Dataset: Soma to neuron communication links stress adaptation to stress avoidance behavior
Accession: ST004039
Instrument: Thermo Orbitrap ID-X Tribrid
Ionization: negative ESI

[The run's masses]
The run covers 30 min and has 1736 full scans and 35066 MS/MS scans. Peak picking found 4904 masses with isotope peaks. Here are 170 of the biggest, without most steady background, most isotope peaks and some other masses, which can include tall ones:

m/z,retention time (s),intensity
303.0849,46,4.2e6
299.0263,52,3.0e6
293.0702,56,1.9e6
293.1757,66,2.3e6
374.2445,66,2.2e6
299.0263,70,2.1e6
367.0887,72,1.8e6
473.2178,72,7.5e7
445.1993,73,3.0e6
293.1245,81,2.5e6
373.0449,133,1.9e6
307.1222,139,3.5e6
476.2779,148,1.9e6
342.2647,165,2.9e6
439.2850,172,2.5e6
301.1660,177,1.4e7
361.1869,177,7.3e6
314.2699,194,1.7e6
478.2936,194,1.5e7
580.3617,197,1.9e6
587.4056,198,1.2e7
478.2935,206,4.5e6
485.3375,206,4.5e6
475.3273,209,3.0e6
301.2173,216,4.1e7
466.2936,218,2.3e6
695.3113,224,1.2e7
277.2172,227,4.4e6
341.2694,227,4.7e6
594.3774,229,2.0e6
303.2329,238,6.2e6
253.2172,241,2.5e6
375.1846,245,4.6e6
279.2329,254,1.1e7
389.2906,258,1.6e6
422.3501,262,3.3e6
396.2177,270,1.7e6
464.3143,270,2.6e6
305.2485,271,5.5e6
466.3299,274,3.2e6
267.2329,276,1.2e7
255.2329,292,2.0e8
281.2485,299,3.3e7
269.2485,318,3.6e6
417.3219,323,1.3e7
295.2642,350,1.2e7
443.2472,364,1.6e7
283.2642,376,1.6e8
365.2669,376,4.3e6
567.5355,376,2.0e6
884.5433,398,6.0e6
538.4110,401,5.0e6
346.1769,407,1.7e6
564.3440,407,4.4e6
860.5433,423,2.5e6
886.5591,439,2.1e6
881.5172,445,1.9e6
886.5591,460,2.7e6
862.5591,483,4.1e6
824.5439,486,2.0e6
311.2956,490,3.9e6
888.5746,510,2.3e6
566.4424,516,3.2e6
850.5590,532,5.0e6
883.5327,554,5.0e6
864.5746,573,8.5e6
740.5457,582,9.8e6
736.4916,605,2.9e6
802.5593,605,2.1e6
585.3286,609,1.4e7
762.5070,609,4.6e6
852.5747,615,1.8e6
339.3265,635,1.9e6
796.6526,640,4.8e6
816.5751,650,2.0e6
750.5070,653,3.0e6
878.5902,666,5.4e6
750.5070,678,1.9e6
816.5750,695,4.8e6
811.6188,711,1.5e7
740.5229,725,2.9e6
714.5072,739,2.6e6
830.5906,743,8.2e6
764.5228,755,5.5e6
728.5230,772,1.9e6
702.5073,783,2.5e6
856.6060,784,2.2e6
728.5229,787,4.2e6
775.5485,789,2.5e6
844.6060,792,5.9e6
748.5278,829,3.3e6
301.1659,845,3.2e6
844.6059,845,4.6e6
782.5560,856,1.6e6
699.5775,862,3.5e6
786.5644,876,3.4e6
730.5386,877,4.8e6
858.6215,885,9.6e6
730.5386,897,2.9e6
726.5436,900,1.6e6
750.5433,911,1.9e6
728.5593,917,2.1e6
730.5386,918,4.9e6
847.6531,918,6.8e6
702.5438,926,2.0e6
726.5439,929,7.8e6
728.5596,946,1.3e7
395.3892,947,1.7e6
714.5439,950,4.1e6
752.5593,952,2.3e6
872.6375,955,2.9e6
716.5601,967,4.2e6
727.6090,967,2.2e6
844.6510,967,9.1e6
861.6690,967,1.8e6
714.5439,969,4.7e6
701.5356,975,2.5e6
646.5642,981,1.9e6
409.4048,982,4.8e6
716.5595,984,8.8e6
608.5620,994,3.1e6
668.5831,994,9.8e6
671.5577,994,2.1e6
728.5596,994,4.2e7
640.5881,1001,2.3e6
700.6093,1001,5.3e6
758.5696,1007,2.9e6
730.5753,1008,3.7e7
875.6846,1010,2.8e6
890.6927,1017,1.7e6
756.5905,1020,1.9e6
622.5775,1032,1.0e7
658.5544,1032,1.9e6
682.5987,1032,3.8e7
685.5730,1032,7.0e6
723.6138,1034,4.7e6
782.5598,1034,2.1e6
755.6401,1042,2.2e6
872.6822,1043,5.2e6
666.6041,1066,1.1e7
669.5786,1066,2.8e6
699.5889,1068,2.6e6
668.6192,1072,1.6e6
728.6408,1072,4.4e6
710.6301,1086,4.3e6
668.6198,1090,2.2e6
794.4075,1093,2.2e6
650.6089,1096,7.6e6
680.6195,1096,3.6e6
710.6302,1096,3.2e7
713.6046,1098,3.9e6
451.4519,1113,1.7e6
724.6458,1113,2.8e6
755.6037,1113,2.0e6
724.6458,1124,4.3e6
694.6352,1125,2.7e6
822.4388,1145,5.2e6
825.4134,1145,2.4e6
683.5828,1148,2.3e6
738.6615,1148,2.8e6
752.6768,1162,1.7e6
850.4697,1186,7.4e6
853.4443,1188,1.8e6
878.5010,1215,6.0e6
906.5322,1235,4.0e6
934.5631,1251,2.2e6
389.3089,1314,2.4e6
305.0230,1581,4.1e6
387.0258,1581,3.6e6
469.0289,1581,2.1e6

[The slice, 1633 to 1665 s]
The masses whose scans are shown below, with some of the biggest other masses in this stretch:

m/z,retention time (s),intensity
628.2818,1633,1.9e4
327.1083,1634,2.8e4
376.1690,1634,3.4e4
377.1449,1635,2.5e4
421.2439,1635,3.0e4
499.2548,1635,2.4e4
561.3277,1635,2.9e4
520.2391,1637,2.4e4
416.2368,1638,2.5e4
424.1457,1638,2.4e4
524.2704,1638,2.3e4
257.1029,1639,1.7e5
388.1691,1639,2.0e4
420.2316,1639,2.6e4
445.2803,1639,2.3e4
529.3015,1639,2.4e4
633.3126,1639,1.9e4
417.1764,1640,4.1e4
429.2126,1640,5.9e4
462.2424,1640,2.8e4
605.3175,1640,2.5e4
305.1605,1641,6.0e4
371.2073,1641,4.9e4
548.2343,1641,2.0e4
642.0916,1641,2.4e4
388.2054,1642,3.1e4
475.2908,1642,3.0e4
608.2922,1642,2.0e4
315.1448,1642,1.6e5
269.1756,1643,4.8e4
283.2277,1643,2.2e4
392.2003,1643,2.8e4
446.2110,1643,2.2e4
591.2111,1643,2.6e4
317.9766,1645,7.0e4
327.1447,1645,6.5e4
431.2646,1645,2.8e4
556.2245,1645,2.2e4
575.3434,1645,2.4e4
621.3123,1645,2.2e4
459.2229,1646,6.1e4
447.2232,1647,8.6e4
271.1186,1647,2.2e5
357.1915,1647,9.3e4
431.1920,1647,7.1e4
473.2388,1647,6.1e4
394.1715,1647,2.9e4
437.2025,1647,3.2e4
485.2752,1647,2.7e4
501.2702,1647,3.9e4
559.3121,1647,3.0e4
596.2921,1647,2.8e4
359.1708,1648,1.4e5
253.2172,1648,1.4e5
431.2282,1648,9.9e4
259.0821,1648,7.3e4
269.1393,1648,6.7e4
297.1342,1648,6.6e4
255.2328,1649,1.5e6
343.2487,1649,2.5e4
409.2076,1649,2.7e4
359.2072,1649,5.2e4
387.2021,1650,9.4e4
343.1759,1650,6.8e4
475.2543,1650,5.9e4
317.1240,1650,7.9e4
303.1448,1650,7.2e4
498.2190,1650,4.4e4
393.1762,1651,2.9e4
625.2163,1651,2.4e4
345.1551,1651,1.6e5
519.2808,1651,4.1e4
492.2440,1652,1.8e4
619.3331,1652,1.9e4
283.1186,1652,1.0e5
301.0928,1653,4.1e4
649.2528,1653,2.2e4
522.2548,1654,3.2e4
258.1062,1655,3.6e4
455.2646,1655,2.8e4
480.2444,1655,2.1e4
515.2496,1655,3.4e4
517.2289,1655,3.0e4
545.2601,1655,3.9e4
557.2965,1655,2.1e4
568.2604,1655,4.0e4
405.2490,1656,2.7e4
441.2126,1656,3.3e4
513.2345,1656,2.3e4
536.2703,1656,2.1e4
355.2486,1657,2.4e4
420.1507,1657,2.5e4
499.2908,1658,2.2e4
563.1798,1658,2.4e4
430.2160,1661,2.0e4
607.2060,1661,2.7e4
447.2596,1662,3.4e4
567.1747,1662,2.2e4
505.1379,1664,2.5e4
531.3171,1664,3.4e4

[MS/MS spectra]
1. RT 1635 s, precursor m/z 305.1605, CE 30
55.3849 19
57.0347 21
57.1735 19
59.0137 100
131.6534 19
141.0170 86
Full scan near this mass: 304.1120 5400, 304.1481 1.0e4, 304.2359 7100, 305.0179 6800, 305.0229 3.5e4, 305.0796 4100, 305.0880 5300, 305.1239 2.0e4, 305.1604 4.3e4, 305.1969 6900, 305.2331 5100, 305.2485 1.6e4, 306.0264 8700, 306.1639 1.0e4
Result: Tentative composition C14H25O7-. A better scan would help confirm this. Some main peaks are unassigned, so the spectrum may be mixed. The spectrum may be mixed.

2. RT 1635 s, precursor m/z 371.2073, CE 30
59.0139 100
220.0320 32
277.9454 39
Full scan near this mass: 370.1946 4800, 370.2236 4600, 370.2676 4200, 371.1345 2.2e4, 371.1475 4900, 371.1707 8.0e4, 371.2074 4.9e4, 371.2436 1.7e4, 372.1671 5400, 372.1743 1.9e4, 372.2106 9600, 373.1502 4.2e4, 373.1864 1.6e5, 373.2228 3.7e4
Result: Ion formula C19H31O7-; adduct and structure open. The spectrum may be mixed.
Peak assignments: 59.0139 = C2H3O2-

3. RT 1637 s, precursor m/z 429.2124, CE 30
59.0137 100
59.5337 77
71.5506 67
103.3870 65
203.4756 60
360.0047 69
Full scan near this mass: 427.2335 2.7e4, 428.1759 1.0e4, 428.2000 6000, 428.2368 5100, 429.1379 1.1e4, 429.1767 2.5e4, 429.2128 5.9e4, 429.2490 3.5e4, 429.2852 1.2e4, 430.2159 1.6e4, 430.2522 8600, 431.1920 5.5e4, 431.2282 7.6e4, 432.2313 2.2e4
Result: Tentative composition C21H33O9-. A better scan would help confirm this. Some main peaks are unassigned, so the spectrum may be mixed. The spectrum may be mixed.

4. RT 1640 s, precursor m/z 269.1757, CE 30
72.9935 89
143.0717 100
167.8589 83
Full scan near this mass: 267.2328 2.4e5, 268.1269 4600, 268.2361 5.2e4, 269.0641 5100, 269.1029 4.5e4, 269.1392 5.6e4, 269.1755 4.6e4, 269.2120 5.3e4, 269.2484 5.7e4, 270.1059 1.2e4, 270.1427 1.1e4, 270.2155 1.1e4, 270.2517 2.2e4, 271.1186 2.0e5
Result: Ion formula C15H25O4-; adduct and structure open.
Peak assignments: 72.9935 = C2HO3- | 143.0717 = C7H11O3-

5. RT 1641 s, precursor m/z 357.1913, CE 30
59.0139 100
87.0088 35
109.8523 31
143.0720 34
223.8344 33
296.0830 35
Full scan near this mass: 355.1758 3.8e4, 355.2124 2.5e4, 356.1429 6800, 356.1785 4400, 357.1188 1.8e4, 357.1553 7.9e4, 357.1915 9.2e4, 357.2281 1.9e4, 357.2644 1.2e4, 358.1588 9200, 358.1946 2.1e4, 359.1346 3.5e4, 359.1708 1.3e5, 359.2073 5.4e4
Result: Ion formula C18H29O7-; adduct and structure open.
Peak assignments: 59.0139 = C2H3O2- | 87.0088 = C3H3O3- | 143.0720 = C7H11O3-

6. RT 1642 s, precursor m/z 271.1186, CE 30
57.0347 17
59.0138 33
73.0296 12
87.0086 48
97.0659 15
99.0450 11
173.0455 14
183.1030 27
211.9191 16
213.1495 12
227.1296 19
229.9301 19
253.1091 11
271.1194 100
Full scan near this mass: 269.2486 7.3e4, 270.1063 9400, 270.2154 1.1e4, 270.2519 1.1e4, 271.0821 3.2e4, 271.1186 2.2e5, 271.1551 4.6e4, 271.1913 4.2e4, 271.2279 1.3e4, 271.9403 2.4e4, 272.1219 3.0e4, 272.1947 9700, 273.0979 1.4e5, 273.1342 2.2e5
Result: Ion formula C13H19O6-; adduct and structure open.
Peak assignments: 57.0347 = C3H5O- | 59.0138 = C2H3O2- | 73.0296 = C3H5O2- | 87.0086 = C3H3O3- | 97.0659 = C6H9O- | 99.0450 = C5H7O2- | 173.0455 = C7H9O5- loss of C6H10O | 183.1030 = C10H15O3- loss of C3H4O3 | 227.1296 = C12H19O4- loss of CO2 | 253.1091 = C13H17O5- loss of H2O | 271.1194 = precursor

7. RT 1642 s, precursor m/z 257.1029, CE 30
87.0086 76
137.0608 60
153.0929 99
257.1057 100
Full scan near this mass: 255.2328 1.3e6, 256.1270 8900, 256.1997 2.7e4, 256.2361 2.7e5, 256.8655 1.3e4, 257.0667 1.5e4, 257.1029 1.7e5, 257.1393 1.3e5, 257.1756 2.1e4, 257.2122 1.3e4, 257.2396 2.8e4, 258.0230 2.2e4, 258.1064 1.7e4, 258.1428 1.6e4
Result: Ion formula C12H17O6-; adduct and structure open.
Peak assignments: 87.0086 = C3H3O3- | 137.0608 = C8H9O2- | 153.0929 = C9H13O2- | 257.1057 = precursor

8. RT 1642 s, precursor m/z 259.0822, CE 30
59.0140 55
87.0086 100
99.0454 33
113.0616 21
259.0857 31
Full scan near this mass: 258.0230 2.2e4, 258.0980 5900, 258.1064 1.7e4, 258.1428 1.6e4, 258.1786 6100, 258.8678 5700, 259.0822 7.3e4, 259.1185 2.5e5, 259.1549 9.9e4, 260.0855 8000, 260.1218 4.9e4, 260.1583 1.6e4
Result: Ion formula C11H15O7-; adduct and structure open.
Peak assignments: 59.0140 = C2H3O2- | 87.0086 = C3H3O3- | 99.0454 = C5H7O2- | 113.0616 = C6H9O2-

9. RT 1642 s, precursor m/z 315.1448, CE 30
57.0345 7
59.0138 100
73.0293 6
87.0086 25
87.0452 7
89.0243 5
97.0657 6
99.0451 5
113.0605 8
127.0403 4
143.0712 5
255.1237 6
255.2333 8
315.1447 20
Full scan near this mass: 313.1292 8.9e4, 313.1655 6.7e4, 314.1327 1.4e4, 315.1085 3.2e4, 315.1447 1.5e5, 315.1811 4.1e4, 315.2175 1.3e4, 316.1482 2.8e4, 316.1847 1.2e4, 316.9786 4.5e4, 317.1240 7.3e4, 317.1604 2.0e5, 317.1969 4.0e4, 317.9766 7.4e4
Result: Tentative composition C15H23O7-.
Peak assignments: 57.0345 = C3H5O- | 59.0138 = C2H3O2- | 73.0293 = C3H5O2- | 87.0086 = C3H3O3- | 87.0452 = C4H7O2- | 89.0243 = C3H5O3- | 97.0657 = C6H9O- | 99.0451 = C5H7O2- | 113.0605 = C6H9O2- | 143.0712 = C7H11O3- | 255.1237 = C13H19O5- loss of C2H4O2 | 315.1447 = precursor

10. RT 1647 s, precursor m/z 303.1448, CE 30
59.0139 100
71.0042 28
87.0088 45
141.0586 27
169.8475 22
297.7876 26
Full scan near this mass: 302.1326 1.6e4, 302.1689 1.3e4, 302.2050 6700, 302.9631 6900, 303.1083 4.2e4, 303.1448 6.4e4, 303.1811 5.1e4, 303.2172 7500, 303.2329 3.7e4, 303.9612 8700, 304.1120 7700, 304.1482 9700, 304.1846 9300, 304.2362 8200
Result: Tentative composition C14H23O7-. The spectrum may be mixed.
Peak assignments: 59.0139 = C2H3O2- | 87.0088 = C3H3O3-

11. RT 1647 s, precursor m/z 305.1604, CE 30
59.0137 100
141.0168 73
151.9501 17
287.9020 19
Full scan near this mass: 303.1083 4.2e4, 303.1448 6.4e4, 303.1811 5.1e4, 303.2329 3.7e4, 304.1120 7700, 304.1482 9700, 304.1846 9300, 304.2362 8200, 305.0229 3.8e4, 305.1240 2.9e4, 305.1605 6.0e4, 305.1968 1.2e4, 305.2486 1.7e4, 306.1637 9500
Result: Tentative composition C14H25O7-. Some main peaks are unassigned, so the spectrum may be mixed. The spectrum may be mixed.

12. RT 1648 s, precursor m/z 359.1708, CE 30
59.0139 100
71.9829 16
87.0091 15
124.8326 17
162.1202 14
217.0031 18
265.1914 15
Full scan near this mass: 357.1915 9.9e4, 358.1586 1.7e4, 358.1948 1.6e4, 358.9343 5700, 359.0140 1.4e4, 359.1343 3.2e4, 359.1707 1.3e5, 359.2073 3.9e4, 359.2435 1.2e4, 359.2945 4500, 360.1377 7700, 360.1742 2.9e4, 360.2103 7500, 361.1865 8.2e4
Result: Tentative composition C17H27O8-.
Peak assignments: 59.0139 = C2H3O2- | 87.0091 = C3H3O3-

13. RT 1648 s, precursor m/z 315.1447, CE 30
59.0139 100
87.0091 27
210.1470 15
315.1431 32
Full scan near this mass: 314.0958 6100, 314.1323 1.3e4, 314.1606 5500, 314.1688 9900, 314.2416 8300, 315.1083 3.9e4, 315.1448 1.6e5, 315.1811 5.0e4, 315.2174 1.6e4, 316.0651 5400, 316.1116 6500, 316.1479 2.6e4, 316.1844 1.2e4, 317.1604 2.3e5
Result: Tentative composition C15H23O7-. A better scan would help confirm this.
Peak assignments: 59.0139 = C2H3O2- | 87.0091 = C3H3O3- | 315.1431 = precursor

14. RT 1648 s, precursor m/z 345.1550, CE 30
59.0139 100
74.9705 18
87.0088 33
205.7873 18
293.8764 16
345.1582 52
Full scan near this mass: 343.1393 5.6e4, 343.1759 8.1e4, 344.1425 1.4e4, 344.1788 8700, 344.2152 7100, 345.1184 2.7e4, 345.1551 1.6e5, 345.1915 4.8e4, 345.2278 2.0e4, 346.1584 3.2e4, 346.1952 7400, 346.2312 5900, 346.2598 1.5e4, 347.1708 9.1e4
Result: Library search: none. Candidate ion formulas, none certain: C16H25O8- 0.72. Assuming C16H25O8-: assigned product ions: 87.0088 C3H3O3-, 59.0139 C2H3O2-.

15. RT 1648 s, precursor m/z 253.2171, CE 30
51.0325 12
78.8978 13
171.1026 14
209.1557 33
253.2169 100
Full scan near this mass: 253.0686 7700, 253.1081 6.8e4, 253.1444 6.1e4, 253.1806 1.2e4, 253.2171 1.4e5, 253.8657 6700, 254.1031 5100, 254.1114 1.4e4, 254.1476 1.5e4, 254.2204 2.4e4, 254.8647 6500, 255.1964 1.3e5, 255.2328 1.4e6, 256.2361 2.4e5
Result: Ion C16H29O2-, likely [M-H]- of C16H30O2; structure open. The spectrum may be mixed.

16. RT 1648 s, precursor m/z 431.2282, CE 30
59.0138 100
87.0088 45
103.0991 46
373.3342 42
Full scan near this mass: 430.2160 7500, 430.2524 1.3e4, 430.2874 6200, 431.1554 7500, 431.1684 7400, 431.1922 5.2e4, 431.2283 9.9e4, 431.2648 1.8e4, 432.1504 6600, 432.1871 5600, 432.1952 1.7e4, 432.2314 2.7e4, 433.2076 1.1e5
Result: Tentative composition C21H35O9-.
Peak assignments: 59.0138 = C2H3O2- | 87.0088 = C3H3O3-

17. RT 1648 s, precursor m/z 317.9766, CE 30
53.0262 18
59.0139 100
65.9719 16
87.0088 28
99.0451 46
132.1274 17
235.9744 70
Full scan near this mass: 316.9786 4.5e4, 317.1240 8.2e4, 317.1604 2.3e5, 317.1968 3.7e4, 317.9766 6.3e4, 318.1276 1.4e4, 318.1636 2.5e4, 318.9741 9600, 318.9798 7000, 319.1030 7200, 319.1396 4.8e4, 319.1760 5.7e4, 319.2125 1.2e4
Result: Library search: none. No confident formula. The spectrum may be mixed.

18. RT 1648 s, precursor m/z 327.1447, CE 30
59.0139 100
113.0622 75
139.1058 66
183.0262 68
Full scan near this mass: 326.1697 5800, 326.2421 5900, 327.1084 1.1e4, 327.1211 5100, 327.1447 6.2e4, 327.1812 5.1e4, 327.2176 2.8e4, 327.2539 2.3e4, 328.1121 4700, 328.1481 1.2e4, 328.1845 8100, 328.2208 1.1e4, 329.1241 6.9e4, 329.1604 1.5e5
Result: Tentative composition C16H23O7-. The spectrum may be mixed.

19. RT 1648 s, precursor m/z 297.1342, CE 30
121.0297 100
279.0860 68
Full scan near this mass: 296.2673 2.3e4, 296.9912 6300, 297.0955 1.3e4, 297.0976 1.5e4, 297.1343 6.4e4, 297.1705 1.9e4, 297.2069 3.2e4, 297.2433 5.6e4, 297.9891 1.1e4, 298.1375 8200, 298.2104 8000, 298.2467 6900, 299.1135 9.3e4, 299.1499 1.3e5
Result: Tentative composition C15H21O6-. A better scan would help confirm this. The spectrum may be mixed.
Peak assignments: 121.0297 = C7H5O2-

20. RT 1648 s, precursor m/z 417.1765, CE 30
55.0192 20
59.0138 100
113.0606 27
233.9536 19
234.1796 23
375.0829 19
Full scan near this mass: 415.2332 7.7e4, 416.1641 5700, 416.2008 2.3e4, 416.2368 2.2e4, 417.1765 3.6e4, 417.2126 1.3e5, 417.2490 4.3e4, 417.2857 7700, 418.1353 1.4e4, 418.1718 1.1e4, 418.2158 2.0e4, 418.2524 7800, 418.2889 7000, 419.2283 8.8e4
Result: Ion formula C19H29O10-; adduct and structure open. A better scan would help confirm this. The spectrum may be mixed.
Peak assignments: 55.0192 = C3H3O- | 59.0138 = C2H3O2- | 113.0606 = C6H9O2-

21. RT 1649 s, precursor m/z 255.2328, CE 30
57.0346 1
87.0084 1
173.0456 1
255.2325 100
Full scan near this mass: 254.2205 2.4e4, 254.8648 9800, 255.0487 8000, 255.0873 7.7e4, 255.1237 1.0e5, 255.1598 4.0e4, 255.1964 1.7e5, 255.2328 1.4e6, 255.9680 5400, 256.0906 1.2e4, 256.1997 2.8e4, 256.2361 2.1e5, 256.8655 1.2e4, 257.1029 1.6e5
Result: Tentative composition C16H31O2-.

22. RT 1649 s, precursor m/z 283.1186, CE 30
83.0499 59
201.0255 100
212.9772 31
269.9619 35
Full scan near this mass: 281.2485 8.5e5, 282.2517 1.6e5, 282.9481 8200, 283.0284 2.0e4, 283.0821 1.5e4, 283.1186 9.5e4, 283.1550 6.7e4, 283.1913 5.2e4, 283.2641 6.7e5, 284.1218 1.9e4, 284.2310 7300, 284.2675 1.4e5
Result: Tentative composition C14H19O6-. A better scan would help confirm this. The spectrum may be mixed.

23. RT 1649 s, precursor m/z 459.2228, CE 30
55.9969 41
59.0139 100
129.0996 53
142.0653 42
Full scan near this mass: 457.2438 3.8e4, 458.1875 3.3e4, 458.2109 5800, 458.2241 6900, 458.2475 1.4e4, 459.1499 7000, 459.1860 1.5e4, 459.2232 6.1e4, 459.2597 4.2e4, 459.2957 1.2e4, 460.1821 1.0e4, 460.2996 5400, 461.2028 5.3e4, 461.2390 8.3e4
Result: Tentative composition C22H35O10-. Some main peaks are unassigned, so the spectrum may be mixed. The spectrum may be mixed.

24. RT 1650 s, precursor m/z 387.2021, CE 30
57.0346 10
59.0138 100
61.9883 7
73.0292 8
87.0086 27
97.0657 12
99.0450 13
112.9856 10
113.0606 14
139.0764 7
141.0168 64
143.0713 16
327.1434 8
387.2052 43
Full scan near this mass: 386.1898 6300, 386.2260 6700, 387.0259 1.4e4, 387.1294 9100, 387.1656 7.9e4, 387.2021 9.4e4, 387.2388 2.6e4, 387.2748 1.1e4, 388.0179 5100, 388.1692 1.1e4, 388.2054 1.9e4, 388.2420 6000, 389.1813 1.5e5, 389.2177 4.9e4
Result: Tentative composition C19H31O8-. The spectrum may be mixed.
Peak assignments: 57.0346 = C3H5O- | 59.0138 = C2H3O2- | 73.0292 = C3H5O2- | 87.0086 = C3H3O3- | 97.0657 = C6H9O- | 99.0450 = C5H7O2- | 113.0606 = C6H9O2- | 139.0764 = C8H11O2- | 143.0713 = C7H11O3- | 387.2052 = precursor

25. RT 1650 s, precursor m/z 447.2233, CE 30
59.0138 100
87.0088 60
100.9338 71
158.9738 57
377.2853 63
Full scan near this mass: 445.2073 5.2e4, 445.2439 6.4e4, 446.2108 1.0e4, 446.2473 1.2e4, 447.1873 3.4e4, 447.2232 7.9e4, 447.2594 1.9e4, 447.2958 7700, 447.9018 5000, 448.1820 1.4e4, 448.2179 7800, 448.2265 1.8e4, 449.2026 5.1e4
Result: Tentative composition C21H35O10-. Some main peaks are unassigned, so the spectrum may be mixed.

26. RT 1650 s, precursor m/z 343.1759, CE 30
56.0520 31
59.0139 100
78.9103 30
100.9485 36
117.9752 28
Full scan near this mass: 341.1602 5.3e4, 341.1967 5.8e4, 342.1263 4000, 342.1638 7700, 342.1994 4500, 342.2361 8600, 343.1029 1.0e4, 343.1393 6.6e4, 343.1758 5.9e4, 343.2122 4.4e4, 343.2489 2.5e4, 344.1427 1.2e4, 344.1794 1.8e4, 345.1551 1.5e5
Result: Ion formula C17H27O7-; adduct and structure open. The spectrum may be mixed.

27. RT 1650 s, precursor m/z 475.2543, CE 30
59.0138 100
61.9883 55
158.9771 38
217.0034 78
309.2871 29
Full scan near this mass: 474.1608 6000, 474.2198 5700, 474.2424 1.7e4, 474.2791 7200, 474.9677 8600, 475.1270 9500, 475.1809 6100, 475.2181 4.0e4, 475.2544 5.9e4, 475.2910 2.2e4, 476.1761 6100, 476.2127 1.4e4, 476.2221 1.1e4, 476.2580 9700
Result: Tentative composition C23H39O10-. This ion alone may not settle the call. Some main peaks are unassigned, so the spectrum may be mixed. The spectrum may be mixed.

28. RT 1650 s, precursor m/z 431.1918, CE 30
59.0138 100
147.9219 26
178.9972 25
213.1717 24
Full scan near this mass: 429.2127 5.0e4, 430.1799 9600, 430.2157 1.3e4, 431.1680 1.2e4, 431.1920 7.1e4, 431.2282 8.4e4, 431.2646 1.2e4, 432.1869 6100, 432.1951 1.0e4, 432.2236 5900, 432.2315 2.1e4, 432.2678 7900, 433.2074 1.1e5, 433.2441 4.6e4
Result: Tentative composition C20H31O10-. The spectrum may be mixed.
Peak assignments: 59.0138 = C2H3O2-

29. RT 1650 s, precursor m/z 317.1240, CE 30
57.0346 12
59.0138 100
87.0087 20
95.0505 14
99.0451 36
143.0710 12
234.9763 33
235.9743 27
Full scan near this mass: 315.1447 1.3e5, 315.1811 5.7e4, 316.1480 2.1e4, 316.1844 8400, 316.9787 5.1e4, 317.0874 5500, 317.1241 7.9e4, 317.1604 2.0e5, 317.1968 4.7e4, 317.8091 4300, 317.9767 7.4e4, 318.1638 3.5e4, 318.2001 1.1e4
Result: Tentative composition C14H21O8-. This ion alone may not settle the call. The spectrum may be mixed.
Peak assignments: 57.0346 = C3H5O- | 59.0138 = C2H3O2- | 87.0087 = C3H3O3- | 95.0505 = C6H7O- | 99.0451 = C5H7O2- | 143.0710 = C7H11O3-

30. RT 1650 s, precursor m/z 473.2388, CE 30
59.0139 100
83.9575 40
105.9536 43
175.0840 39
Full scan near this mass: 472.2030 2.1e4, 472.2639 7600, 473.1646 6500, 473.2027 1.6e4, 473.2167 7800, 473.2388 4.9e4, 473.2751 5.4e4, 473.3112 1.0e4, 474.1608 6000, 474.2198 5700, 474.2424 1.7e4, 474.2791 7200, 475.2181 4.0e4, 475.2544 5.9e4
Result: Tentative composition C23H37O10-. A better scan would help confirm this. Some main peaks are unassigned, so the spectrum may be mixed. The spectrum may be mixed.

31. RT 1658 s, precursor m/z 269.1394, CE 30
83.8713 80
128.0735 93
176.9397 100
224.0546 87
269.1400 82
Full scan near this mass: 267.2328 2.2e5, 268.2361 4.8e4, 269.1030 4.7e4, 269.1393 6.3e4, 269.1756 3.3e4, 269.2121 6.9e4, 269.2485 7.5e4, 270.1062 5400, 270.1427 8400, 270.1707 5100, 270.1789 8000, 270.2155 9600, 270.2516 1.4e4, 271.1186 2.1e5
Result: Ion formula C14H21O5-; adduct and structure open. A better scan would help confirm this. The spectrum may be mixed.

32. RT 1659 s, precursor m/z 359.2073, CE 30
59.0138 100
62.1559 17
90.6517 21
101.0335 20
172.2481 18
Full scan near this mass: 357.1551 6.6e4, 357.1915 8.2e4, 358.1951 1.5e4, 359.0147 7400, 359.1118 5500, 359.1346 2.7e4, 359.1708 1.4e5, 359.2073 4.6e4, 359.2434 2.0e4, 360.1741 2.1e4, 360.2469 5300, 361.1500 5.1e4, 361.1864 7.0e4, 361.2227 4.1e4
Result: Ion formula C18H31O7-; adduct and structure open. A better scan would help confirm this. The spectrum may be mixed.
Peak assignments: 59.0138 = C2H3O2-

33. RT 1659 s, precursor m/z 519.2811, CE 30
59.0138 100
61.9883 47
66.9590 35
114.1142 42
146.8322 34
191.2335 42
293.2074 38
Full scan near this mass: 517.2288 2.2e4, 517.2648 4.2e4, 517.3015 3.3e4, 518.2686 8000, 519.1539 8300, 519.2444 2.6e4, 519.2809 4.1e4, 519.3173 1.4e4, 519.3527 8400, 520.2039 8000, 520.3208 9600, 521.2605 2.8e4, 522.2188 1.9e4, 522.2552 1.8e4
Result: Tentative composition C25H43O11-. This ion alone may not settle the call. Some main peaks are unassigned, so the spectrum may be mixed. The spectrum may be mixed.

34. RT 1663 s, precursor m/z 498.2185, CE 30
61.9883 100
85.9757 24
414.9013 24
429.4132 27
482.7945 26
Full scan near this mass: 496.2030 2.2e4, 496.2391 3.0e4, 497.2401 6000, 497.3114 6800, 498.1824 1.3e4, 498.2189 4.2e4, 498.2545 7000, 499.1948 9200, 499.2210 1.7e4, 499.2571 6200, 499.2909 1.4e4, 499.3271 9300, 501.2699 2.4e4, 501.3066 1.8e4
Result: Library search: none. Candidate ion formulas, none certain: C20H36NO13- 0.15.

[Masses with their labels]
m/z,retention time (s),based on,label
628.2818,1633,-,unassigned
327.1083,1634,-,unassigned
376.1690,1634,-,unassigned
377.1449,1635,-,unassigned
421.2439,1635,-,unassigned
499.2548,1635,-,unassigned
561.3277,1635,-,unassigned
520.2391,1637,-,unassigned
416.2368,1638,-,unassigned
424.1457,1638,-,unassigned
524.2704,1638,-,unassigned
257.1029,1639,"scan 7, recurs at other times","C12H17O6- (perhaps background, or a peak's tail)"
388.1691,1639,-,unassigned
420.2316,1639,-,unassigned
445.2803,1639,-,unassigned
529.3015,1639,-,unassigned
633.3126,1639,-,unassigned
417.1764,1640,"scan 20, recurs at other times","probably C19H29O10- (the spectrum may be mixed) (perhaps background, or a peak's tail)"
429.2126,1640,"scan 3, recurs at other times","tentatively C21H33O9- (the spectrum may be mixed) (perhaps background, or a peak's tail)"
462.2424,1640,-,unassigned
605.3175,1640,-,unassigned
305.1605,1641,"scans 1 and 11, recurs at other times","tentatively C14H25O7- (the spectrum may be mixed) (perhaps background, or a peak's tail)"
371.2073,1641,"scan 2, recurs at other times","C19H31O7- (the spectrum may be mixed) (perhaps background, or a peak's tail)"
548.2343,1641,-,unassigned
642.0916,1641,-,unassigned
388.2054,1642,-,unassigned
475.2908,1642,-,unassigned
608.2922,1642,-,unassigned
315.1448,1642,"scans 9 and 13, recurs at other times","tentatively C15H23O7- (perhaps background, or a peak's tail)"
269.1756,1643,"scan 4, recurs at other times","C15H25O4- (perhaps background, or a peak's tail)"
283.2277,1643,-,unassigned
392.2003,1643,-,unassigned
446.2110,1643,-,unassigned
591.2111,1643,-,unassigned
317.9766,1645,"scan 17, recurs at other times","unassigned (perhaps background, or a peak's tail)"
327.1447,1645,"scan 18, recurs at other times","tentatively C16H23O7- (the spectrum may be mixed) (perhaps background, or a peak's tail)"
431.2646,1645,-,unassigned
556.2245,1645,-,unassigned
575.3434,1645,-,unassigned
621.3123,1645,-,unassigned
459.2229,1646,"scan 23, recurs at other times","tentatively C22H35O10- (the spectrum may be mixed) (perhaps background, or a peak's tail)"
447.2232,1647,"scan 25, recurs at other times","tentatively C21H35O10- (the spectrum may be mixed) (perhaps background, or a peak's tail)"
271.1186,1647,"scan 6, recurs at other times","C13H19O6- (perhaps background, or a peak's tail)"
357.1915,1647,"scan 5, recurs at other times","C18H29O7- (perhaps background, or a peak's tail)"
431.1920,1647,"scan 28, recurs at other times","tentatively C20H31O10- (the spectrum may be mixed) (perhaps background, or a peak's tail)"
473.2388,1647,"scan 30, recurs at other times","tentatively C23H37O10- (the spectrum may be mixed) (perhaps background, or a peak's tail)"
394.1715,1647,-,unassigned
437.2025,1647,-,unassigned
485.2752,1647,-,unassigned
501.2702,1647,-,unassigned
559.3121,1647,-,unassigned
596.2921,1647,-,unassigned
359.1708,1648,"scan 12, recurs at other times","tentatively C17H27O8- (perhaps background, or a peak's tail)"
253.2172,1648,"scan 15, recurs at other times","probably C16H30O2 [M-H]- (the spectrum may be mixed) (perhaps background, or a peak's tail)"
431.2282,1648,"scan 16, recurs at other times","tentatively C21H35O9- (perhaps background, or a peak's tail)"
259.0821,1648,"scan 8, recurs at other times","C11H15O7- (perhaps background, or a peak's tail)"
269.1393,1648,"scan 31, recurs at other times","probably C14H21O5- (the spectrum may be mixed) (perhaps background, or a peak's tail)"
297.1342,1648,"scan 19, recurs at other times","tentatively C15H21O6- (the spectrum may be mixed) (perhaps background, or a peak's tail)"
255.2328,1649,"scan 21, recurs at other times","tentatively C16H31O2- (perhaps background, or a peak's tail)"
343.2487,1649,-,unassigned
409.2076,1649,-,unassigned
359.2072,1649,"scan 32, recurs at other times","probably C18H31O7- (the spectrum may be mixed) (perhaps background, or a peak's tail)"
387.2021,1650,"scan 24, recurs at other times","tentatively C19H31O8- (the spectrum may be mixed) (perhaps background, or a peak's tail)"
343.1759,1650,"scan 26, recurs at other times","probably C17H27O7- (the spectrum may be mixed) (perhaps background, or a peak's tail)"
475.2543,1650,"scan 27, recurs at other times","tentatively C23H39O10- (the spectrum may be mixed) (perhaps background, or a peak's tail)"
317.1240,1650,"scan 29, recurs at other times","tentatively C14H21O8- (the spectrum may be mixed) (perhaps background, or a peak's tail)"
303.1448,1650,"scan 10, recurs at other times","tentatively C14H23O7- (the spectrum may be mixed) (perhaps background, or a peak's tail)"
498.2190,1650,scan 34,unassigned
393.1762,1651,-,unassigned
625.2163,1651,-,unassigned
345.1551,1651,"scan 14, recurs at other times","unassigned (perhaps background, or a peak's tail)"
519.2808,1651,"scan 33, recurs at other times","tentatively C25H43O11- (the spectrum may be mixed) (perhaps background, or a peak's tail)"
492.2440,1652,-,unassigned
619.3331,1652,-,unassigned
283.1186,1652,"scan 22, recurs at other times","tentatively C14H19O6- (the spectrum may be mixed) (perhaps background, or a peak's tail)"
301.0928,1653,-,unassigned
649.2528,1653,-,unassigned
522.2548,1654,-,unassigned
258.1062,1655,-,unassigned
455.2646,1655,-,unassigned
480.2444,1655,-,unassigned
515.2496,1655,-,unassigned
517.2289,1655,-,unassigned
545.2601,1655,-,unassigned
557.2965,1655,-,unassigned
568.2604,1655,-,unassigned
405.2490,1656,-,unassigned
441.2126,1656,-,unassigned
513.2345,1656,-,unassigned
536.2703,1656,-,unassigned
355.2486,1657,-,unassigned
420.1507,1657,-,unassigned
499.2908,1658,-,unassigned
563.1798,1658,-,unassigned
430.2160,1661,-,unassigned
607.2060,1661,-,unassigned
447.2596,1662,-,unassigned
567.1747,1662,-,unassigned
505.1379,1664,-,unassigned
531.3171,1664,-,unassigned